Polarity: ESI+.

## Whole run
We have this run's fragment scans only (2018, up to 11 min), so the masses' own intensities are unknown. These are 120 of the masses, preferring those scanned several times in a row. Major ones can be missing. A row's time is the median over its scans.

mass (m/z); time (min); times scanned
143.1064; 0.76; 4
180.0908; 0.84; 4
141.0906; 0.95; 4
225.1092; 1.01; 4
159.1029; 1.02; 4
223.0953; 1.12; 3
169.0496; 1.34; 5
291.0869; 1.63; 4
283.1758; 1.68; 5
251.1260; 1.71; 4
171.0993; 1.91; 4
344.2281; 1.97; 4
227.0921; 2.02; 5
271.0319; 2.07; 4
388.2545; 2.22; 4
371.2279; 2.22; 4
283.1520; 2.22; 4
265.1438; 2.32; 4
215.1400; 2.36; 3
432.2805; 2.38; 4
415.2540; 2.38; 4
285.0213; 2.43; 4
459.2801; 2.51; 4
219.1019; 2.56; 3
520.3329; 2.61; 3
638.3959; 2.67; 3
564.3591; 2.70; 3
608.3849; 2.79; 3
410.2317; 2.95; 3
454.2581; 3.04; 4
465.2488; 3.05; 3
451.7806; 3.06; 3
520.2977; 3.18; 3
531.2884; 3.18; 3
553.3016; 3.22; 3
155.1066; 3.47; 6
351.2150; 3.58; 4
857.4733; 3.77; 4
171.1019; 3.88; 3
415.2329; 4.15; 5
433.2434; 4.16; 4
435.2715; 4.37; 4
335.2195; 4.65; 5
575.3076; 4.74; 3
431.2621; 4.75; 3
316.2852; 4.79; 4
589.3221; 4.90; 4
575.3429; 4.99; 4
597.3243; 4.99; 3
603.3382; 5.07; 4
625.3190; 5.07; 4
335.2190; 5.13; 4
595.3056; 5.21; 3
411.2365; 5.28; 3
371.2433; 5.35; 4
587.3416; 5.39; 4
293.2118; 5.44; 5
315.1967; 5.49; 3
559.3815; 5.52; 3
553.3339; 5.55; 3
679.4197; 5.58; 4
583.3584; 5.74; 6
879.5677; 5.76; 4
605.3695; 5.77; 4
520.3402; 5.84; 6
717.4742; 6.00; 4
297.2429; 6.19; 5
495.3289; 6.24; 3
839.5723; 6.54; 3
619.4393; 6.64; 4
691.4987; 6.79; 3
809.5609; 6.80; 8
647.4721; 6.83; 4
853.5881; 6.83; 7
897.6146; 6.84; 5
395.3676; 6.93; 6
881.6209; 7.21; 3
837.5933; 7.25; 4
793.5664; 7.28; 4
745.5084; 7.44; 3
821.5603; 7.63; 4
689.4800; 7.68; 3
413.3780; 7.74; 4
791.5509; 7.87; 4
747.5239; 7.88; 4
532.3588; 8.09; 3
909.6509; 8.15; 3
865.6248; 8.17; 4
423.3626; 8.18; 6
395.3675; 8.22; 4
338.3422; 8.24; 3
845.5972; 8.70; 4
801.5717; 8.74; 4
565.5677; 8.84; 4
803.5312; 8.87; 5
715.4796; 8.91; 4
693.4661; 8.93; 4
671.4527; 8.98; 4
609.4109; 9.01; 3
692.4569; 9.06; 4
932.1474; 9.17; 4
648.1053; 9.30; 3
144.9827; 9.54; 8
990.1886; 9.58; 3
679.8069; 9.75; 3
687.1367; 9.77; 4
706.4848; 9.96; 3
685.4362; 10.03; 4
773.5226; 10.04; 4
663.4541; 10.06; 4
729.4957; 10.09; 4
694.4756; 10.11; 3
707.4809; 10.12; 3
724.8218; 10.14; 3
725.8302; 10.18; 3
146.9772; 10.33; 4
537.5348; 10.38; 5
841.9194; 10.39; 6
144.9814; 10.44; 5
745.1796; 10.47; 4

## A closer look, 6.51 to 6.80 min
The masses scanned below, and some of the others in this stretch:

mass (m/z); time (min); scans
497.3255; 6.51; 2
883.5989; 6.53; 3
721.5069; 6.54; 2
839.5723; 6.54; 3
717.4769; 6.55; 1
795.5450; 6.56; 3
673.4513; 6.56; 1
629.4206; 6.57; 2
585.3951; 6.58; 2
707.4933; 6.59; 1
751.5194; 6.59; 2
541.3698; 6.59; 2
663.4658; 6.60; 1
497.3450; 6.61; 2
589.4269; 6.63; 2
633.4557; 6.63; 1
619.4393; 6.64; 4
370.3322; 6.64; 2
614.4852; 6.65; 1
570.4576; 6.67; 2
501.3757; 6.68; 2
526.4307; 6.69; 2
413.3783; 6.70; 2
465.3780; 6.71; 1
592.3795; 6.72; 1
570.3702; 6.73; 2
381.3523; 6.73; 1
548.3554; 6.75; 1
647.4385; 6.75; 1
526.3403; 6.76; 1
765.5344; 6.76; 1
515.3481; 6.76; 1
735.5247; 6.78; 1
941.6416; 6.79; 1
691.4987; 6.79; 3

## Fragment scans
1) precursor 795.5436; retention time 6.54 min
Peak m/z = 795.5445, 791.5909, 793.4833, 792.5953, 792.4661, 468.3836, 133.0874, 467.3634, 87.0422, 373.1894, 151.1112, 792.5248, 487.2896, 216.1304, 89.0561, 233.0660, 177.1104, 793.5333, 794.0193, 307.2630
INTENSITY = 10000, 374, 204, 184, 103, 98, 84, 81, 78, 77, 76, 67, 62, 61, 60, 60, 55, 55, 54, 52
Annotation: Ion formula probably C39H80NaO14+. This ion alone may not settle the call.

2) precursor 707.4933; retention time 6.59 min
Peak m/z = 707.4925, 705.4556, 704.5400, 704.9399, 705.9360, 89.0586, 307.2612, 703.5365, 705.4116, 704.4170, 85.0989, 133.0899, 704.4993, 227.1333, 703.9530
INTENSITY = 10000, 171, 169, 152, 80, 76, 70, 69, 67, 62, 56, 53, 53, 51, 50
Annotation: Ion formula probably C35H72NaO12+. This ion alone may not settle the call.

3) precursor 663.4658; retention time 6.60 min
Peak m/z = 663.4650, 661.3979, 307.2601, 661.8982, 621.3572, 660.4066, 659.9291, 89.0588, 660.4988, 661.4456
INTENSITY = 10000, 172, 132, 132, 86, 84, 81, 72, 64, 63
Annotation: Ion formula probably C33H68NaO11+. This ion alone may not settle the call.

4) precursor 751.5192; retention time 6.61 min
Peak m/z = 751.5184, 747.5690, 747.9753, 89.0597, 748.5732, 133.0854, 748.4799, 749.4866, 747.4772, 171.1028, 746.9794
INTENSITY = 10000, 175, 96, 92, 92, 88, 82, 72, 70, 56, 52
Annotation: Composition C37H76NaO13+; not identified further. This ion alone may not settle the call.

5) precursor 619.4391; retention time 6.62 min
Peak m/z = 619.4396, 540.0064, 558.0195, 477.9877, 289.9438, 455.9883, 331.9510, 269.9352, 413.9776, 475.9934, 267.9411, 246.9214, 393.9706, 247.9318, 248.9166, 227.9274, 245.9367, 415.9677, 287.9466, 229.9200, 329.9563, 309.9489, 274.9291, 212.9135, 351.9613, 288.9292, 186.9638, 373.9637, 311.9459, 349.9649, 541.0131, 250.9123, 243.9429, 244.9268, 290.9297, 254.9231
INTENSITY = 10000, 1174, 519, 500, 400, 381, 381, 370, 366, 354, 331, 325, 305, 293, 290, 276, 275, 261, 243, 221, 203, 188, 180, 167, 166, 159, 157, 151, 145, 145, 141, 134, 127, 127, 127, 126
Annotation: Composition C31H64NaO10+; not identified further. This ion alone may not settle the call.

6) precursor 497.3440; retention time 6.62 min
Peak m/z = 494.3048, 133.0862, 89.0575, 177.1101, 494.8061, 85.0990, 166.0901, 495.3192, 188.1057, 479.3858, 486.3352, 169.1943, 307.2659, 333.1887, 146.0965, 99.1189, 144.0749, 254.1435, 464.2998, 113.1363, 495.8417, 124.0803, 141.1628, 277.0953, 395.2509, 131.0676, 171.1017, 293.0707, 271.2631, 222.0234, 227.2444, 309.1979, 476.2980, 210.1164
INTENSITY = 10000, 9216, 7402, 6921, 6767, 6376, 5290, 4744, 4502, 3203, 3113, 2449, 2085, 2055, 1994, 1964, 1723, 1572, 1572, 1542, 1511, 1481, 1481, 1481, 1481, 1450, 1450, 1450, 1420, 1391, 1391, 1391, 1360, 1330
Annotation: Small ions: 171.1017 C9H15O3+, 169.1943 C12H25+, 146.0965 C10H12N+, 133.0862 C6H13O3+.

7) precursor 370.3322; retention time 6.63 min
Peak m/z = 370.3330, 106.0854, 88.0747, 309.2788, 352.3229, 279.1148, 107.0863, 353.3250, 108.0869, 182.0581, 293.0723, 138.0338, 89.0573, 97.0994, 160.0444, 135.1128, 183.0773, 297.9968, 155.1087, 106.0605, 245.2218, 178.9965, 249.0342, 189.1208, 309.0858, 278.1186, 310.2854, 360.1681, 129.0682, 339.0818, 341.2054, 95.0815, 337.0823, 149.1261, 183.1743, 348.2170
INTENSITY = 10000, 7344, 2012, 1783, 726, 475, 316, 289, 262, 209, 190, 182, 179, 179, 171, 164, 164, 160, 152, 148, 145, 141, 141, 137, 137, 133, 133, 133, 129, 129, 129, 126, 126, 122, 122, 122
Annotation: Composition C22H44NO3+; not identified further. This scan alone may not settle the call.
Fragment ions: 88.0747 C4H10NO+ | 106.0854 C4H12NO2+ | 309.2788 C20H37O2+ (loss of C2H7NO) | 370.3330 precursor

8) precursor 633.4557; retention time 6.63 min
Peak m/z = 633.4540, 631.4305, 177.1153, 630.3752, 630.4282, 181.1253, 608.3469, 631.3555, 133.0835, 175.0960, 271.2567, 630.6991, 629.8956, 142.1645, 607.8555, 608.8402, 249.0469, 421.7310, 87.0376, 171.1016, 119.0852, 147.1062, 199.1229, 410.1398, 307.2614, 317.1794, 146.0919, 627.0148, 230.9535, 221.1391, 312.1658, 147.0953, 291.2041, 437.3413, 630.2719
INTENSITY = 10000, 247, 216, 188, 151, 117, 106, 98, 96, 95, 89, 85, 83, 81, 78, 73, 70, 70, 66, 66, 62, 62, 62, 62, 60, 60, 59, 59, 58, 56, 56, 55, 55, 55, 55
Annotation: Small ions: 171.1016 C9H15O3+, 146.0919 C5H12N3O2+, 119.0852 C9H11+.

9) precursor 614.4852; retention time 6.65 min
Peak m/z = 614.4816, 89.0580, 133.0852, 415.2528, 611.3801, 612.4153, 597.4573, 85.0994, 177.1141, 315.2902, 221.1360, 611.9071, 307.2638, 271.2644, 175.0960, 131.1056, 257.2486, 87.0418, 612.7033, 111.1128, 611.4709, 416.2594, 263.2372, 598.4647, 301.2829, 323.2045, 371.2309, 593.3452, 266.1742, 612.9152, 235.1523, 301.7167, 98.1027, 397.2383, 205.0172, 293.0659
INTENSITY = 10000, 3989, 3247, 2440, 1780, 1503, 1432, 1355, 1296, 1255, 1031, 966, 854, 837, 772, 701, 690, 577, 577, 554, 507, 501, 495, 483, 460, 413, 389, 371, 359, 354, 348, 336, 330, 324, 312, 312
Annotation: Ion formula probably C31H68NO10+.

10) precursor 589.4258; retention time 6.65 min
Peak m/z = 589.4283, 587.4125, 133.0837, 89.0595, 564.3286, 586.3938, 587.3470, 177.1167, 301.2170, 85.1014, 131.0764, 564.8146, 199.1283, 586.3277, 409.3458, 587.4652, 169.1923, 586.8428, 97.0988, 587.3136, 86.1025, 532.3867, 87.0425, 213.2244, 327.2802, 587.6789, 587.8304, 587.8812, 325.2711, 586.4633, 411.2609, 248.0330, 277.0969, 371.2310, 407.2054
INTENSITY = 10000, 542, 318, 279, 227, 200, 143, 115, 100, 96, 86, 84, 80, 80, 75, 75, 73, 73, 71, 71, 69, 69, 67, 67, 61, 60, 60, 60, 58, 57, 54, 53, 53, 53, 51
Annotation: Ion formula probably C30H62NaO9+. This scan alone may not settle the call.

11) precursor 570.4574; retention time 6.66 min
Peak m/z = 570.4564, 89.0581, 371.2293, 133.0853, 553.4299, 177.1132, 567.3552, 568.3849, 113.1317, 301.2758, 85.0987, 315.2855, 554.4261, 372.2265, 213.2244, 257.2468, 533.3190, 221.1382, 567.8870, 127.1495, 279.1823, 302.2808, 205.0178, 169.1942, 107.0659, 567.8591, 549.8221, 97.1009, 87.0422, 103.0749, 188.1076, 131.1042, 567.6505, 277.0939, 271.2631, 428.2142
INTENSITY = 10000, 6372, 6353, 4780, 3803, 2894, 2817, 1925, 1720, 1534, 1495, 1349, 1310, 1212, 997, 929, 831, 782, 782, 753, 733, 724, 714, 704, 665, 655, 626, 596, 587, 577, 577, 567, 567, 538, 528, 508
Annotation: Ion formula probably C29H64NO9+.

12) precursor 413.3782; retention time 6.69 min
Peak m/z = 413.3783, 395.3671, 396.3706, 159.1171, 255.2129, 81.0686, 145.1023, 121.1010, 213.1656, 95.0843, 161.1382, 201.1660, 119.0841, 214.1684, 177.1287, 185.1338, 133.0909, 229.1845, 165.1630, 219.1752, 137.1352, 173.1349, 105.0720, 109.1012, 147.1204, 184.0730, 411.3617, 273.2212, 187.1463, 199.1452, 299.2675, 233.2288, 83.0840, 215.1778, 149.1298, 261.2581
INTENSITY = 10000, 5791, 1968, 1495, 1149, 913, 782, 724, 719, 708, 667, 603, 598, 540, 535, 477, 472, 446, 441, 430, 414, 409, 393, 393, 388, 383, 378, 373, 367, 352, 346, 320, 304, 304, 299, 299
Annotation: Composition C29H49O+; not identified further.

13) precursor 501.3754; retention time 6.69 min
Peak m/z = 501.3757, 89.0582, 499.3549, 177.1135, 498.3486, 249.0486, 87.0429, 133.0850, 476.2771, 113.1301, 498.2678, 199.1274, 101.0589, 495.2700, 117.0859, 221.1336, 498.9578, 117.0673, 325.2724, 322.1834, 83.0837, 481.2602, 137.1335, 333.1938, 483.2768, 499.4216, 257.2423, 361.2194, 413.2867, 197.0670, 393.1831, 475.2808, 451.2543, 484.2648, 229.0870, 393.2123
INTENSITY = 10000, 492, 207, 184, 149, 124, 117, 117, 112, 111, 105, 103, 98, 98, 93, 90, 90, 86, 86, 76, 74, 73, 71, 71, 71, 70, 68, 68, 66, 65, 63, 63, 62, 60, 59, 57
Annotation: Ion formula probably C26H54NaO7+. This scan alone may not settle the call.

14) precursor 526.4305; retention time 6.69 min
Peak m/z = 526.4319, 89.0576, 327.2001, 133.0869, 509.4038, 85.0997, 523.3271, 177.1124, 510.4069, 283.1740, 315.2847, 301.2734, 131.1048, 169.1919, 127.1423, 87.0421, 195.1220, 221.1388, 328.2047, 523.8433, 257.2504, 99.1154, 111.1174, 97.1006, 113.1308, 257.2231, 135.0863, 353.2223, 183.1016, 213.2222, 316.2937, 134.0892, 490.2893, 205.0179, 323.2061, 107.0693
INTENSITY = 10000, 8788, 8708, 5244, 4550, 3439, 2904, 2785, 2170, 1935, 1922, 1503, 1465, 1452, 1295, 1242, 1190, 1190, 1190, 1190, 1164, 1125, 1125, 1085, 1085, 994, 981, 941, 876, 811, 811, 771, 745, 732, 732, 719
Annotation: Ion formula probably C27H60NO8+.

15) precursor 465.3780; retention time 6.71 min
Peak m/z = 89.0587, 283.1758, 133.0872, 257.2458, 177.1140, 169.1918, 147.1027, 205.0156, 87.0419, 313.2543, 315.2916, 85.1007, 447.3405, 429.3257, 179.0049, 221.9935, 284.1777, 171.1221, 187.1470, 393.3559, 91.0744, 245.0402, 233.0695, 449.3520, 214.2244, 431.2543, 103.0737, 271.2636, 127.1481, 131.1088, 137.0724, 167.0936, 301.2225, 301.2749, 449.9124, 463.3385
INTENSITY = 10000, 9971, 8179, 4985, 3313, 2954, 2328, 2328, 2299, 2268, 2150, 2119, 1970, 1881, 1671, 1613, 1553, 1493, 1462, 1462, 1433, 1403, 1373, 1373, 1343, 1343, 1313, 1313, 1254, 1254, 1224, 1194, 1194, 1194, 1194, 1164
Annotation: Ion formula probably C25H53O7+.

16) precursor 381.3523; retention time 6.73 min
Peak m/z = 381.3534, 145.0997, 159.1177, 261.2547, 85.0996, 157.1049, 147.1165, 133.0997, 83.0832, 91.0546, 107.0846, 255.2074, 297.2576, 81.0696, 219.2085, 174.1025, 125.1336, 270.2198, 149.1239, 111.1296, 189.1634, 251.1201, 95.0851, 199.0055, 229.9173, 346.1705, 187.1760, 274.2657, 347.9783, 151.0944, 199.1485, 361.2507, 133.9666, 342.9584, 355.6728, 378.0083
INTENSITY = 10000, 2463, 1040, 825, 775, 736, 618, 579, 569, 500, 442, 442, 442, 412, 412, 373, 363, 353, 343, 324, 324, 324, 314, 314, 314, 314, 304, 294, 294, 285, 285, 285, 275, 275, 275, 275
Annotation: Composition C28H45+; not identified further. This scan alone may not settle the call.

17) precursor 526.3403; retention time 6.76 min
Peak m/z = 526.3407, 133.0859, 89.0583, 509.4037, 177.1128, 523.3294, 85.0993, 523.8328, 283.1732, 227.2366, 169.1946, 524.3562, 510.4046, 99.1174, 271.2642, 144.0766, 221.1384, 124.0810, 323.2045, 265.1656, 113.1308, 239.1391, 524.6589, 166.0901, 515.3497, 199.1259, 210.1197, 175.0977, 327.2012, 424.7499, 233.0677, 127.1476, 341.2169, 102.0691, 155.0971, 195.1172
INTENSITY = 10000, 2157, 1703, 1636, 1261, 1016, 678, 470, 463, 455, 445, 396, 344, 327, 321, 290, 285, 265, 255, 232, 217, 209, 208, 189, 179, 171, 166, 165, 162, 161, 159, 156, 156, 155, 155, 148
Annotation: Small ions: 169.1946 C12H25+, 144.0766 C5H10N3O2+, 133.0859 C6H13O3+, 127.1476 C9H19+, 99.1174 C7H15+.

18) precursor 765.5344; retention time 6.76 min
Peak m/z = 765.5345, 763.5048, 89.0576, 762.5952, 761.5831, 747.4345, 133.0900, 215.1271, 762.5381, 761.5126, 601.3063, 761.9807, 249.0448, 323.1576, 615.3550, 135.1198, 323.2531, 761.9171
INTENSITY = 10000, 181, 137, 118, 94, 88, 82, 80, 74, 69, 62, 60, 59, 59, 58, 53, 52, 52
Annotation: Ion formula probably C38H78NaO13+. This ion alone may not settle the call.

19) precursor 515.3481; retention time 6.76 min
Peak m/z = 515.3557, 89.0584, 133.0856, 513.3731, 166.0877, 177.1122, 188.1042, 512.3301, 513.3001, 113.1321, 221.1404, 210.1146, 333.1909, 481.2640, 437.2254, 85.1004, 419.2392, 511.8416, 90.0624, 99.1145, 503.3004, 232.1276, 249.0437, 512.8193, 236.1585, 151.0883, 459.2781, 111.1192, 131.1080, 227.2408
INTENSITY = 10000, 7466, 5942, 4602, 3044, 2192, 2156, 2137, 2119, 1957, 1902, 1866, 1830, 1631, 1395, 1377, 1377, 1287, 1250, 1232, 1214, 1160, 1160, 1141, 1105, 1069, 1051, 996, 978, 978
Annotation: Small ions: 113.1321 C8H17+, 85.1004 C6H13+.

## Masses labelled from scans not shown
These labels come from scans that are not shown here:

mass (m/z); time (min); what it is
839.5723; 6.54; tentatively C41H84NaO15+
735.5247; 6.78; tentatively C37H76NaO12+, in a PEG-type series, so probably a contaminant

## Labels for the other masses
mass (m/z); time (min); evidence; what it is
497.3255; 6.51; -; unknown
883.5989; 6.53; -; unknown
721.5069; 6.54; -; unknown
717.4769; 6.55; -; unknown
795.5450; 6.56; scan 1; tentatively C39H80NaO14+
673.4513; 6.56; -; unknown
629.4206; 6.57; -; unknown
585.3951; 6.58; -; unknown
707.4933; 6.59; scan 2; tentatively C35H72NaO12+
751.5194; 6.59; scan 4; probably C37H76NaO13+
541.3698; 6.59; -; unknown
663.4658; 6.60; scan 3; tentatively C33H68NaO11+
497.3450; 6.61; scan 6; unknown
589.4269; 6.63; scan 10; tentatively C30H62NaO9+
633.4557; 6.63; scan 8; unknown
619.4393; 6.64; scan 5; probably C31H64NaO10+
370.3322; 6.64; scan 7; probably C22H44NO3+
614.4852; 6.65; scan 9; tentatively C31H68NO10+
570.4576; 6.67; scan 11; tentatively C29H64NO9+
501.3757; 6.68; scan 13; tentatively C26H54NaO7+
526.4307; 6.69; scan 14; tentatively C27H60NO8+
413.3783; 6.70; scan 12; probably C29H49O+
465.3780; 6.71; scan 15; tentatively C25H53O7+
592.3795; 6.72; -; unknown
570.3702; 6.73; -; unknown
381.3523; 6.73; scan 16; probably C28H45+
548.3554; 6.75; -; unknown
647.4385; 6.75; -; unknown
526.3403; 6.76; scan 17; unknown
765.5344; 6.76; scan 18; tentatively C38H78NaO13+
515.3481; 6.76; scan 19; unknown
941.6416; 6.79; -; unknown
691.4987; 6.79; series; likely an ethoxylated polymer, in a series with steps of C2H4O